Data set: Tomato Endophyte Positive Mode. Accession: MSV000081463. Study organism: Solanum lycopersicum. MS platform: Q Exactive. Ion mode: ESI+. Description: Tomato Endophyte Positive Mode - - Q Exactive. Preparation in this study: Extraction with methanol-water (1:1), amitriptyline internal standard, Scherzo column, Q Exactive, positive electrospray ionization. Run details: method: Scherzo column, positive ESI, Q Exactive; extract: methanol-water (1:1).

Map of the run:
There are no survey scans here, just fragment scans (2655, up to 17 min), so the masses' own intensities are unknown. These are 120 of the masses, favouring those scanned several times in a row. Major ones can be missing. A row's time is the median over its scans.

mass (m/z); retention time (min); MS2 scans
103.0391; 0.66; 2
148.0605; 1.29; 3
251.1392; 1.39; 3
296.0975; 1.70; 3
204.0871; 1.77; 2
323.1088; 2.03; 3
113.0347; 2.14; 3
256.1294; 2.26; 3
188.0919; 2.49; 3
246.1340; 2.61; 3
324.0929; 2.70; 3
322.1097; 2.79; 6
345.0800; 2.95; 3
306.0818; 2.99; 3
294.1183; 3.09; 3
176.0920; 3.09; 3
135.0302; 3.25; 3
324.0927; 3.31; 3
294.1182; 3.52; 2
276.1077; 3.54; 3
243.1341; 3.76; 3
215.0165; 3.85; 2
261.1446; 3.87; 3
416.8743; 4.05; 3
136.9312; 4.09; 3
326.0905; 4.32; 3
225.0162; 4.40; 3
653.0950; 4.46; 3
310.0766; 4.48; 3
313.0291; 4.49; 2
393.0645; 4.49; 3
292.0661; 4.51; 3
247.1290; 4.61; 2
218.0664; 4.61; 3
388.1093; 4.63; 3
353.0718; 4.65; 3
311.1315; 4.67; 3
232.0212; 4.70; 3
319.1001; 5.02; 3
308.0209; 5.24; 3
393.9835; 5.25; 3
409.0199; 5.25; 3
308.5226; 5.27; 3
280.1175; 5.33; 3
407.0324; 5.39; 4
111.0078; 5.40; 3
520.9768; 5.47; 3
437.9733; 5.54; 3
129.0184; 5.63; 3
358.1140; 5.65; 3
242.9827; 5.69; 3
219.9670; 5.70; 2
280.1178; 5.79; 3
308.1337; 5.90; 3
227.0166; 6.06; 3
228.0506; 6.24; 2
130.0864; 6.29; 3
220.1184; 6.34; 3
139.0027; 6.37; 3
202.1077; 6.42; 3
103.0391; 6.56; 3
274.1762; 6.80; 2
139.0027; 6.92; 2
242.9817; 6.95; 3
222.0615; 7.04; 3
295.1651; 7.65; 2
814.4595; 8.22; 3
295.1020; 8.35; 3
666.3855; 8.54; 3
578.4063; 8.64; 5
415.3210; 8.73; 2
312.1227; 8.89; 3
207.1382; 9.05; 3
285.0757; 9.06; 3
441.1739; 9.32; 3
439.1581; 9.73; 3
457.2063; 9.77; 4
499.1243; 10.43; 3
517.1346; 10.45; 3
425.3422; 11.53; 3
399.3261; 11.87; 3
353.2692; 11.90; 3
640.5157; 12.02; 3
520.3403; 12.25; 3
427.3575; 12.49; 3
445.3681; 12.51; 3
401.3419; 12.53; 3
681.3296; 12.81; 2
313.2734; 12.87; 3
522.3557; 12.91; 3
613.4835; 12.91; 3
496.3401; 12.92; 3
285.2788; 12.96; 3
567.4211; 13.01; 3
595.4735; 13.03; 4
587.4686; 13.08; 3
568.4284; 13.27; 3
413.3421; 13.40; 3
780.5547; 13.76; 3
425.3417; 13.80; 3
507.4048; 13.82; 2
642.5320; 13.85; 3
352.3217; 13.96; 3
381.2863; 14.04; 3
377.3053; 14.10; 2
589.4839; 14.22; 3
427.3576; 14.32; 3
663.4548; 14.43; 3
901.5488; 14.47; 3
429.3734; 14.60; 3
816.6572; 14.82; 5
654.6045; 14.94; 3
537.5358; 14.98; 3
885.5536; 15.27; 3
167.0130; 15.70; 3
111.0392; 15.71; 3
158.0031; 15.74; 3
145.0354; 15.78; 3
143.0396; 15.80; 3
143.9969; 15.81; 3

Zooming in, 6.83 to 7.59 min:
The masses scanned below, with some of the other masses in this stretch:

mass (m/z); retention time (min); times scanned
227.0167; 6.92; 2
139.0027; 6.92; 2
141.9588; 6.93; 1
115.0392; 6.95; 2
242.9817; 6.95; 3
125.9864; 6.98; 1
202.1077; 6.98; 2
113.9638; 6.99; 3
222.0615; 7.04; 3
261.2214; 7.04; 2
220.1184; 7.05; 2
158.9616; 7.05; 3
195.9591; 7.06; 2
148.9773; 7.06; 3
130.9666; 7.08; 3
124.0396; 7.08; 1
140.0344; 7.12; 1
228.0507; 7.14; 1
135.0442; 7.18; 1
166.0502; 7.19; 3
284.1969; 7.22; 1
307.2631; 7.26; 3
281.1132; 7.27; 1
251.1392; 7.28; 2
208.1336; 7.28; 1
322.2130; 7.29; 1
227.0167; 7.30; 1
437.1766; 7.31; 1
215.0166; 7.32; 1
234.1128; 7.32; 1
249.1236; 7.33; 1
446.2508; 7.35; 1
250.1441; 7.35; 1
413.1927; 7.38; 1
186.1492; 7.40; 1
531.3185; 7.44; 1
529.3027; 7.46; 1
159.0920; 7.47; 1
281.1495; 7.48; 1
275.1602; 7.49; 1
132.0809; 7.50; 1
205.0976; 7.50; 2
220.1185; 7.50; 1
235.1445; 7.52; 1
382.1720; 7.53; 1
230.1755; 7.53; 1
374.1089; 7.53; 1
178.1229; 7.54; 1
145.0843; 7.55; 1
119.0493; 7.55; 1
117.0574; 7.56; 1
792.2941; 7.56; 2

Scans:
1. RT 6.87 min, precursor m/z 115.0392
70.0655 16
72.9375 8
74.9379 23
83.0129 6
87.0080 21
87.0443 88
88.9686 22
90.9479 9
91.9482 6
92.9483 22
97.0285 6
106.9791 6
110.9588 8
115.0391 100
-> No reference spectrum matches. No formula scored well. Precursor loses CO to 87.0443, C2H4 to 87.0080. By mass alone: 97.0285 C5H5O2+, 87.0443 C4H7O2+, 87.0080 C3H3O3+, 83.0129 C4H3O2+.

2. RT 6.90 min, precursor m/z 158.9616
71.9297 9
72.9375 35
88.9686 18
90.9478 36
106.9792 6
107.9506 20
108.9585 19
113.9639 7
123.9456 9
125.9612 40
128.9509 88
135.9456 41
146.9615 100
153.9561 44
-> Likely salt cluster ion. (p = 0.80)

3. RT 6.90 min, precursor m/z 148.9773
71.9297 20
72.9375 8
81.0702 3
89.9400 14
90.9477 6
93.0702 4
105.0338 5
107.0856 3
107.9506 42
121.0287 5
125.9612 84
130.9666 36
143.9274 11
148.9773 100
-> Probably not a sample metabolite as such: iron adduct ion, FeC2H7NO3+. (p = 0.97)

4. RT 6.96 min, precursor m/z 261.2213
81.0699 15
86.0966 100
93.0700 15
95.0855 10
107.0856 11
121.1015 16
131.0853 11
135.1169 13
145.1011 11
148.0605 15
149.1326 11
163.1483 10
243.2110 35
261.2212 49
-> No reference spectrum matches. No formula scored well. Precursor loses H2O to 243.2110. By mass alone: 163.1483 C12H19+, 149.1326 C11H17+, 145.1011 C11H13+, 135.1169 C10H15+, 131.0853 C10H11+, 121.1015 C9H13+, 107.0856 C8H11+, 95.0855 C7H11+, 93.0700 C7H9+, 81.0699 C6H9+.

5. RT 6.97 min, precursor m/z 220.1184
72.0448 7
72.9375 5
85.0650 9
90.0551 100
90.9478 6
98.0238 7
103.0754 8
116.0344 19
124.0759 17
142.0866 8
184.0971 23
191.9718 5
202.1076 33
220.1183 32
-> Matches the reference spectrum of pantothenic acid. Formula C9H17NO5, ion [M+H]+, structure CC(C)(CO)C(O)C(=O)NCCC(=O)O. A positional isomer or stereoisomer could give the same spectrum. Belongs to Organooxygen compounds.
Fragment ions: 220.1183 = C9H18NO5+ precursor; 202.1076 = C9H16NO4+ loss of H2O; 184.0971 = C9H14NO3+ loss of 2 H2O; 142.0866 = C7H12NO2+ loss of C2H6O3; 124.0759 = C7H10NO+; 116.0344 = C4H6NO3+ (*C(=O)NCCC(=O)O); 103.0754 = C5H11O2+ (*C(O)C(C)(C)CO); 98.0238 = C4H4NO2+; 90.0551 = C3H8NO2+ loss of C6H10O3; 85.0650 = C5H9O+ loss of C4H9NO4; 72.0448 = C3H6NO+ loss of C6H12O4

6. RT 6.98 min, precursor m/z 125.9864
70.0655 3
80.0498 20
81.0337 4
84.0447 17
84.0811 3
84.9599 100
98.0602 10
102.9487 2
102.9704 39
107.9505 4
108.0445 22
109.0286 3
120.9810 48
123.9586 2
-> Probably not a sample metabolite as such: calcium adduct ion, CaC3H4NO2+. (p = 0.65)

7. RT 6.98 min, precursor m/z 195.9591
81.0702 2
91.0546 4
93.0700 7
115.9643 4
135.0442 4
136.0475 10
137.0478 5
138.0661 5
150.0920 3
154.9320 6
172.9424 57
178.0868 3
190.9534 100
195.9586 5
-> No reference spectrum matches. No formula scored well.

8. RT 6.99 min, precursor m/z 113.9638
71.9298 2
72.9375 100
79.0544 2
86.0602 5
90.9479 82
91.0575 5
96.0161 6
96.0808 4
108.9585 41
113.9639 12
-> Probably not a sample metabolite as such: iron adduct ion, FeC2H4NO+. (p = 0.97)

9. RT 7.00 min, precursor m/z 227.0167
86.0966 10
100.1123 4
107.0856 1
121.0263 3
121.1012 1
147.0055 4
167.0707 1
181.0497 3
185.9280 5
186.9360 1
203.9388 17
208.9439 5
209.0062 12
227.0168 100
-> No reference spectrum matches. No formula scored well. Precursor loses H2O to 209.0062.

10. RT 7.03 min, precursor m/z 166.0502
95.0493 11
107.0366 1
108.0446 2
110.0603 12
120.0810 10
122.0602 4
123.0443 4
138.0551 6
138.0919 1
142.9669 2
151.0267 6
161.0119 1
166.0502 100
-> Likely formula C8H7NO3 ([M+H]+, ion C8H8NO3+). (p = 0.88).
Chance of each structure for C8H7NO3 [M+H]+: Coixol, COc1ccc2nc(O)oc2c1 0.46; 5-methoxy-3H-1,3-benzoxazol-2-one, COc1ccc2oc(=O)[nH]c2c1 0.11; other 0.43
Fragment ions: 166.0502 = C8H8NO3+ precursor; 151.0267 = C7H5NO3+•; 138.0551 = C7H8NO2+ loss of CO; 123.0443 = C7H7O2+ loss of HNCO; 122.0602 = C7H8NO+ loss of CO2; 110.0603 = C6H8NO+ loss of C2O2; 108.0446 = C6H6NO+ loss of C2H2O2; 107.0366 = C6H5NO+•; 95.0493 = C6H7O+ loss of C2HNO2

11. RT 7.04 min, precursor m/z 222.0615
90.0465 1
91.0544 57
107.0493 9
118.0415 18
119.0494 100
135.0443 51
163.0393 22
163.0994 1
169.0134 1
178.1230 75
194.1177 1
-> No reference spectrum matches. No formula scored well.

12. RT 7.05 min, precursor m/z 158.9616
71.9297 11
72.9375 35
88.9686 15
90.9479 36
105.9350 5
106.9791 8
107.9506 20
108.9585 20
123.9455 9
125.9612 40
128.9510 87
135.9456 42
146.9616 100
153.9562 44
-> Likely salt cluster ion. (p = 0.80)

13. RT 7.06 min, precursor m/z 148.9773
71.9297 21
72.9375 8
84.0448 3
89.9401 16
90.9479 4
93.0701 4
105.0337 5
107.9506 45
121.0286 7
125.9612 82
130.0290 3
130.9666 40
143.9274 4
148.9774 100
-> Probably not a sample metabolite as such: iron adduct ion, FeC2H7NO3+. (p = 0.97)

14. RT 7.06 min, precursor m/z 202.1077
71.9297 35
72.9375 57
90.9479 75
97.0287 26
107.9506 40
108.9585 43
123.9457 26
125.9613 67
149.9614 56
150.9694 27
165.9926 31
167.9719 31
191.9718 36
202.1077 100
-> Comes out with scan 5, and the two masses fit one molecule, C9H17NO5, as [M+H]+ there and [M+H-H2O]+ here. So this ion is probably C9H16NO4+.

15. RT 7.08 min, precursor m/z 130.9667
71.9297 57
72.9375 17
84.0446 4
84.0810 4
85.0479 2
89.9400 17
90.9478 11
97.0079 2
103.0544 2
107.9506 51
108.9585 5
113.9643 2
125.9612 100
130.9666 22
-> Likely inorganic or metal-containing ion. (p = 0.80)

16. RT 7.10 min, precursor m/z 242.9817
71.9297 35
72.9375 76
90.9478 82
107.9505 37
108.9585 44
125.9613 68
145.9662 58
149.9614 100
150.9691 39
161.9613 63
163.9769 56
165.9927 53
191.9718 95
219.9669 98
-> Likely inorganic or metal-containing ion. (p = 0.80)

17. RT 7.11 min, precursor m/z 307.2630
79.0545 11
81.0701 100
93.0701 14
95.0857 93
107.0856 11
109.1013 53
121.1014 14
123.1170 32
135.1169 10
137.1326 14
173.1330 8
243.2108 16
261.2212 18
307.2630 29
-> Likely formula C20H34O2 ([M+H]+, ion C20H35O2+). (p = 0.97). Class: Fatty Acyls.
Fragment ions: 307.2630 = C20H35O2+ precursor; 261.2212 = C18H29O+ loss of C2H6O; 243.2108 = C18H27+; 137.1326 = C10H17+ loss of C10H18O2; 135.1169 = C10H15+ loss of C10H20O2; 123.1170 = C9H15+ loss of C11H20O2; 121.1014 = C9H13+ loss of C11H22O2; 109.1013 = C8H13+ loss of C12H22O2; 107.0856 = C8H11+; 95.0857 = C7H11+; 93.0701 = C7H9+; 81.0701 = C6H9+; 79.0545 = C6H7+

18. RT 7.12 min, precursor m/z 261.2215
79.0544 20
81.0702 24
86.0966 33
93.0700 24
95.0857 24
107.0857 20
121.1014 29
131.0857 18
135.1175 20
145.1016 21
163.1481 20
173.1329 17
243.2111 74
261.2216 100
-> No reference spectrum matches. No formula scored well. Precursor loses H2O to 243.2111. By mass alone: 173.1329 C13H17+, 163.1481 C12H19+, 145.1016 C11H13+, 135.1175 C10H15+, 131.0857 C10H11+, 121.1014 C9H13+, 107.0857 C8H11+, 95.0857 C7H11+, 93.0700 C7H9+, 81.0702 C6H9+, 79.0544 C6H7+.

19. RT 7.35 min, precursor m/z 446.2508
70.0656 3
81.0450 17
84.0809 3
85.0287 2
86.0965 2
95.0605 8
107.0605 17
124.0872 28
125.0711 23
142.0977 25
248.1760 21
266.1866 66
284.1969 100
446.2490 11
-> Likely formula C20H35N3O8 ([M+H]+, ion C20H36N3O8+). (p = 0.79).
Fragment ions: 446.2490 = C20H36N3O8+ precursor; 284.1969 = C14H26N3O3+ loss of C6H10O5; 266.1866 = C14H24N3O2+ loss of C6H12O6; 248.1760 = C14H22N3O+ loss of C6H14O7; 142.0977 = C6H12N3O+; 125.0711 = C6H9N2O+; 124.0872 = C6H10N3+; 107.0605 = C6H7N2+; 95.0605 = C5H7N2+; 81.0450 = C4H5N2+

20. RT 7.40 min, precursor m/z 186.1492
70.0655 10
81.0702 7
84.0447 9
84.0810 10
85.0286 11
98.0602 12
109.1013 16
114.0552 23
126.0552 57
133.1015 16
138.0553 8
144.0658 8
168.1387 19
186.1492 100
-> Likely formula C10H19NO2 ([M+H]+, ion C10H20NO2+). (p = 0.76).
Chance of each structure for C10H19NO2 [M+H]+: Atagabalin, CC1CC(CN)(CC(=O)O)CC1C 0.34; 10-aminodec-4-enoic acid, NCCCCCC=CCCC(=O)O 0.07; other 0.59
Fragment ions: 186.1492 = C10H20NO2+ precursor; 168.1387 = C10H18NO+ loss of H2O; 133.1015 = C10H13+ loss of 2 H2O + NH3; 114.0552 = C5H8NO2+ loss of C5H12; 109.1013 = C8H13+ loss of C2H7NO2; 98.0602 = C5H8NO+ loss of C5H12O; 85.0286 = C4H5O2+ loss of C6H15N; 84.0810 = C5H10N+ loss of C5H10O2; 84.0447 = C4H6NO+ loss of C6H14O; 81.0702 = C6H9+ loss of C4H11NO2; 70.0655 = C4H8N+ loss of C6H12O2

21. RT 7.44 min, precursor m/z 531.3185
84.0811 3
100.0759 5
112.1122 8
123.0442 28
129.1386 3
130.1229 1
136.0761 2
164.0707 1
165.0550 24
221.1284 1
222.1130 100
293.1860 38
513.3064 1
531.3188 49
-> Tentatively Kukoamine A, O=C(CCc1ccc(O)c(O)c1)NCCCNCCCCNCCCNC(=O)CCc1ccc(O)c(O)c1 (C28H42N4O6, [M+H]+). (p = 0.70). Class: Phenols.
Chance of each structure for C28H42N4O6 [M+H]+: Kukoamine A, O=C(CCc1ccc(O)c(O)c1)NCCCNCCCCNCCCNC(=O)CCc1ccc(O)c(O)c1 0.70; Kukoamine B, NCCCN(CCCCNCCCNC(=O)CCc1ccc(O)c(O)c1)C(=O)CCc1ccc(O)c(O)c1 0.14; other 0.16
Fragment ions: 531.3188 = C28H43N4O6+ precursor; 293.1860 = C16H25N2O3+; 222.1130 = C12H16NO3+; 165.0550 = C9H9O3+; 123.0442 = C7H7O2+; 112.1122 = C7H14N+; 100.0759 = C5H10NO+

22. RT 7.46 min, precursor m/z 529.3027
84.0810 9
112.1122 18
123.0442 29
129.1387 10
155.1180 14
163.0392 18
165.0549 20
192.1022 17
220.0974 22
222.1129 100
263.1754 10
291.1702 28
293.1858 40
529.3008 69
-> Level 3: related to the [M+H]+ ion of Kukoamine B, NCCCN(CCCCNCCCNC(=O)CCc1ccc(O)c(O)c1)C(=O)CCc1ccc(O)c(O)c1, with -H2 (-2.0157 Da). Ion C28H41N4O6+, neutral C28H40N4O6. The scaffold is a hypothesis.
Fragment ions: 529.3008 = C28H41N4O6+ precursor; 293.1858 = C16H25N2O3+; 291.1702 = C16H23N2O3+; 222.1129 = C12H16NO3+; 220.0974 = C12H14NO3+; 165.0549 = C9H9O3+; 163.0392 = C9H7O3+; 129.1387 = C7H17N2+; 123.0442 = C7H7O2+; 112.1122 = C7H14N+; 84.0810 = C5H10N+

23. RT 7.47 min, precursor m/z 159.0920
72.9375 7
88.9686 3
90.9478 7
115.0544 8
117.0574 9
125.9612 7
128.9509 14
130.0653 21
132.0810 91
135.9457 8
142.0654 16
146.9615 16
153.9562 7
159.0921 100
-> Ion formula C10H11N2+; adduct and structure open. This scan alone may not settle the call. (p = 0.98).
Fragment ions: 159.0921 = C10H11N2+ precursor; 142.0654 = C10H8N+ loss of NH3; 132.0810 = C9H10N+ loss of HCN; 130.0653 = C9H8N+ loss of CH3N; 115.0544 = C9H7+ loss of CH4N2

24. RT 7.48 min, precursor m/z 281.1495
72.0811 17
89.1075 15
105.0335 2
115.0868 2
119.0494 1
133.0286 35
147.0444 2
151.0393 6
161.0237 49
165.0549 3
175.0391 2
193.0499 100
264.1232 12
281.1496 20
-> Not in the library, but it fragments like Feruloylputrescine (COc1cc(C=CC(=O)NCCCCN)ccc1O) offset by +15.9949 = +O. Likely C14H20N2O4, observed as [M+H]+. Most simply an extra oxygen (hydroxylated or oxidized form), position undetermined. Treat the relationship as a lead only.
Fragment ions: 281.1496 = C14H21N2O4+ precursor; 264.1232 = C14H18NO4+ loss of NH3; 193.0499 = C10H9O4+ loss of C4H12N2; 165.0549 = C9H9O3+ loss of C5H12N2O; 151.0393 = C8H7O3+ loss of C6H14N2O; 147.0444 = C9H7O2+ loss of C5H14N2O2; 133.0286 = C8H5O2+ loss of C6H16N2O2; 119.0494 = C8H7O+ loss of C6H14N2O3; 115.0868 = C5H11N2O+ loss of C9H10O3; 105.0335 = C7H5O+ loss of C7H16N2O3; 89.1075 = C4H13N2+ loss of C10H8O4; 72.0811 = C4H10N+

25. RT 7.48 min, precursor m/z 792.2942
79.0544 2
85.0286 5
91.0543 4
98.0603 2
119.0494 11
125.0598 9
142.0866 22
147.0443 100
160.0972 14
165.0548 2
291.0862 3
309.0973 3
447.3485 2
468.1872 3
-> Tentative composition C34H50NO20+. (p = 0.70).
Fragment ions: 160.0972 = C7H14NO3+; 147.0443 = C9H7O2+; 142.0866 = C7H12NO2+; 125.0598 = C7H9O2+; 119.0494 = C8H7O+; 91.0543 = C7H7+; 85.0286 = C4H5O2+

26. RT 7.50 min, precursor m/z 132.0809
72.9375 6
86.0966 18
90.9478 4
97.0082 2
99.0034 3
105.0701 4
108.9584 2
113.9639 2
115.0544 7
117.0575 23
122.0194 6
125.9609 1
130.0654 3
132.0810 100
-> Ion formula C9H10N+; adduct and structure open.

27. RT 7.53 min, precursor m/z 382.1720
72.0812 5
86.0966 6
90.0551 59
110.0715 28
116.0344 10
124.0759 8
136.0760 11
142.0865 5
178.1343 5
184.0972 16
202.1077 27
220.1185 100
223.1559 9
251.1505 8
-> Tentatively CC(C)(COC1OC(CO)C(O)C(O)C1O)C(O)C(=O)NCCC(=O)O or a related isomer (C15H27NO10, [M+H]+). (p = 0.66). Class: Fatty Acyls.
Chance of each structure for C15H27NO10 [M+H]+: CC(C)(COC1OC(CO)C(O)C(O)C1O)C(O)C(=O)NCCC(=O)O 0.22; other 0.78
Fragment ions: 251.1505 = C11H23O6+ loss of C4H5NO4; 220.1185 = C9H18NO5+ loss of C6H10O5; 202.1077 = C9H16NO4+ loss of C6H12O6; 184.0972 = C9H14NO3+ loss of C6H14O7; 142.0865 = C7H12NO2+; 136.0760 = C8H10NO+; 124.0759 = C7H10NO+; 116.0344 = C4H6NO3+; 90.0551 = C3H8NO2+; 86.0966 = C5H12N+; 72.0812 = C4H10N+

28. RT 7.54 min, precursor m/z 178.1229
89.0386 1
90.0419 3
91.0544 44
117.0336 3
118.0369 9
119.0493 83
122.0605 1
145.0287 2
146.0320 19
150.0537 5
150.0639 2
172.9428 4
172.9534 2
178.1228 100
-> Ion formula C11H16NO+; adduct and structure open. This scan alone may not settle the call. (p = 0.98).
Chance of each structure for C11H16NO [M]+: [(E)-2-(4-hydroxyphenyl)ethenyl]-trimethylazanium, C[N+](C)(C)C=Cc1ccc(O)cc1 0.11; trimethyl(phenacyl)azanium, C[N+](C)(C)CC(=O)c1ccccc1 0.09; trimethyl-(4-methylbenzoyl)azanium, Cc1ccc(C(=O)[N+](C)(C)C)cc1 0.05; (2-formylphenyl)methyl-trimethylazanium, C[N+](C)(C)Cc1ccccc1C=O 0.05; other 0.70
Fragment ions: 178.1228 = C11H16NO+ precursor; 119.0493 = C8H7O+ loss of C3H9N; 91.0544 = C7H7+ loss of C4H9NO

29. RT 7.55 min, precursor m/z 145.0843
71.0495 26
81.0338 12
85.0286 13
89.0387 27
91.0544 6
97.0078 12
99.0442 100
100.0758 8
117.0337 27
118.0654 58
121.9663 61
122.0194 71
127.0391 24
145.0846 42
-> Tentative composition C10H10N+. What was isolated is the M+1 isotope of that ion.

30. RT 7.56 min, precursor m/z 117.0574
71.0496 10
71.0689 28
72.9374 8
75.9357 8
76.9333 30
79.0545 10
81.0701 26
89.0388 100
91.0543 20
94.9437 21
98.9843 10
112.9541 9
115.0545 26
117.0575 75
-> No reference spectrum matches. No formula scored well. By mass alone: 89.0388 C7H5+.

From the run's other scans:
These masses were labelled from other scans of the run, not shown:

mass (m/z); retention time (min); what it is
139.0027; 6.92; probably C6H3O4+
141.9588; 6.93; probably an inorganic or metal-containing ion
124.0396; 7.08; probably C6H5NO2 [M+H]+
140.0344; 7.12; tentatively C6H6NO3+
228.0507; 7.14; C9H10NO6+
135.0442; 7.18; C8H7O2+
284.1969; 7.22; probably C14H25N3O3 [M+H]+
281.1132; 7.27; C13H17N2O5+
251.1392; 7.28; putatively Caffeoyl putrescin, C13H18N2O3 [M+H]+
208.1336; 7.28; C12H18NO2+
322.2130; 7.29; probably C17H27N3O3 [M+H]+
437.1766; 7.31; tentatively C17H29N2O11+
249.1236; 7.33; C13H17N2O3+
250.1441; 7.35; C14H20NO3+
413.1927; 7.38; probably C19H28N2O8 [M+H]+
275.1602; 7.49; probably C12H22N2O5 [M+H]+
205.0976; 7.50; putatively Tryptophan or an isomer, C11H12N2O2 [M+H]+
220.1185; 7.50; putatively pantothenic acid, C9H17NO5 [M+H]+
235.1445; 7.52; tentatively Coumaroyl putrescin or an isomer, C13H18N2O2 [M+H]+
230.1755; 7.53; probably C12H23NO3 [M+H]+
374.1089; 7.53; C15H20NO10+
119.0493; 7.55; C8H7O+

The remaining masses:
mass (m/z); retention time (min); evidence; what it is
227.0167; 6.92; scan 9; unassigned
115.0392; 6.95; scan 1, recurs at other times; unassigned (perhaps background, or a peak's tail)
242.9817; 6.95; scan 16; probably an inorganic or metal-containing ion
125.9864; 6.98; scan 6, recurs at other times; probably a calcium adduct ion (perhaps background, or a peak's tail)
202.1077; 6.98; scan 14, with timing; probably [M+H-H2O]+ of the molecule that gives 220.1184 (putatively pantothenic acid)
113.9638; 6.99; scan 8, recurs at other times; probably an iron adduct ion (perhaps background, or a peak's tail)
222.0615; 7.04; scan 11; unassigned
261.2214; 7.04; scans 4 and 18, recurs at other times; unassigned (perhaps background, or a peak's tail)
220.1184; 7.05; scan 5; putatively pantothenic acid, C9H17NO5 [M+H]+
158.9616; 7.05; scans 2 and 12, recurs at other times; probably a salt cluster ion (perhaps background, or a peak's tail)
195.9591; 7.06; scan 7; unassigned
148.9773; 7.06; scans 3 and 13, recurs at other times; probably an iron adduct ion (perhaps background, or a peak's tail)
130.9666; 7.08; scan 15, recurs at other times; probably an inorganic or metal-containing ion (perhaps background, or a peak's tail)
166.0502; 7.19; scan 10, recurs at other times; probably C8H7NO3 [M+H]+ (perhaps background, or a peak's tail)
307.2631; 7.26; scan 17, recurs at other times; probably C20H34O2 [M+H]+ (perhaps background, or a peak's tail)
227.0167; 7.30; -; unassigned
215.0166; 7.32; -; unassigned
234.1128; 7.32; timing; probably [M+H-NH3]+ of the molecule that gives 251.1392 (putatively Caffeoyl putrescin)
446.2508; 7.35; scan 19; probably C20H35N3O8 [M+H]+
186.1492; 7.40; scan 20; probably C10H19NO2 [M+H]+
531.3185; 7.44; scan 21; tentatively Kukoamine A, C28H42N4O6 [M+H]+
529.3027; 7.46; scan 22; probably C28H40N4O6 [M+H]+
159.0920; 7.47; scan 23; probably C10H11N2+
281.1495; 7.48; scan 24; probably C14H20N2O4 [M+H]+
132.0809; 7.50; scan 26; probably C9H10N+
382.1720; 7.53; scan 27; tentatively CC(C)(COC1OC(CO)C(O)C(O)C1O)C(O)C(=O)NCCC(=O)O or an isomer, C15H27NO10 [M+H]+
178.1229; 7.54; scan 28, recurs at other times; probably C11H16NO+ (perhaps background, or a peak's tail)
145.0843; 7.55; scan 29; perhaps an isotope peak of C10H10N+
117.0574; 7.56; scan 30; unassigned
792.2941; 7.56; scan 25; tentatively C34H50NO20+

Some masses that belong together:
- At 7.05 min, 2 masses probably come from one molecule, putatively pantothenic acid (C9H17NO5): 220.1184 [M+H]+ and 202.1077 [M+H-H2O]+.
- At 7.28 min, 2 masses probably come from one molecule, putatively Caffeoyl putrescin (C13H18N2O3): 251.1392 [M+H]+ and 234.1128 [M+H-NH3]+.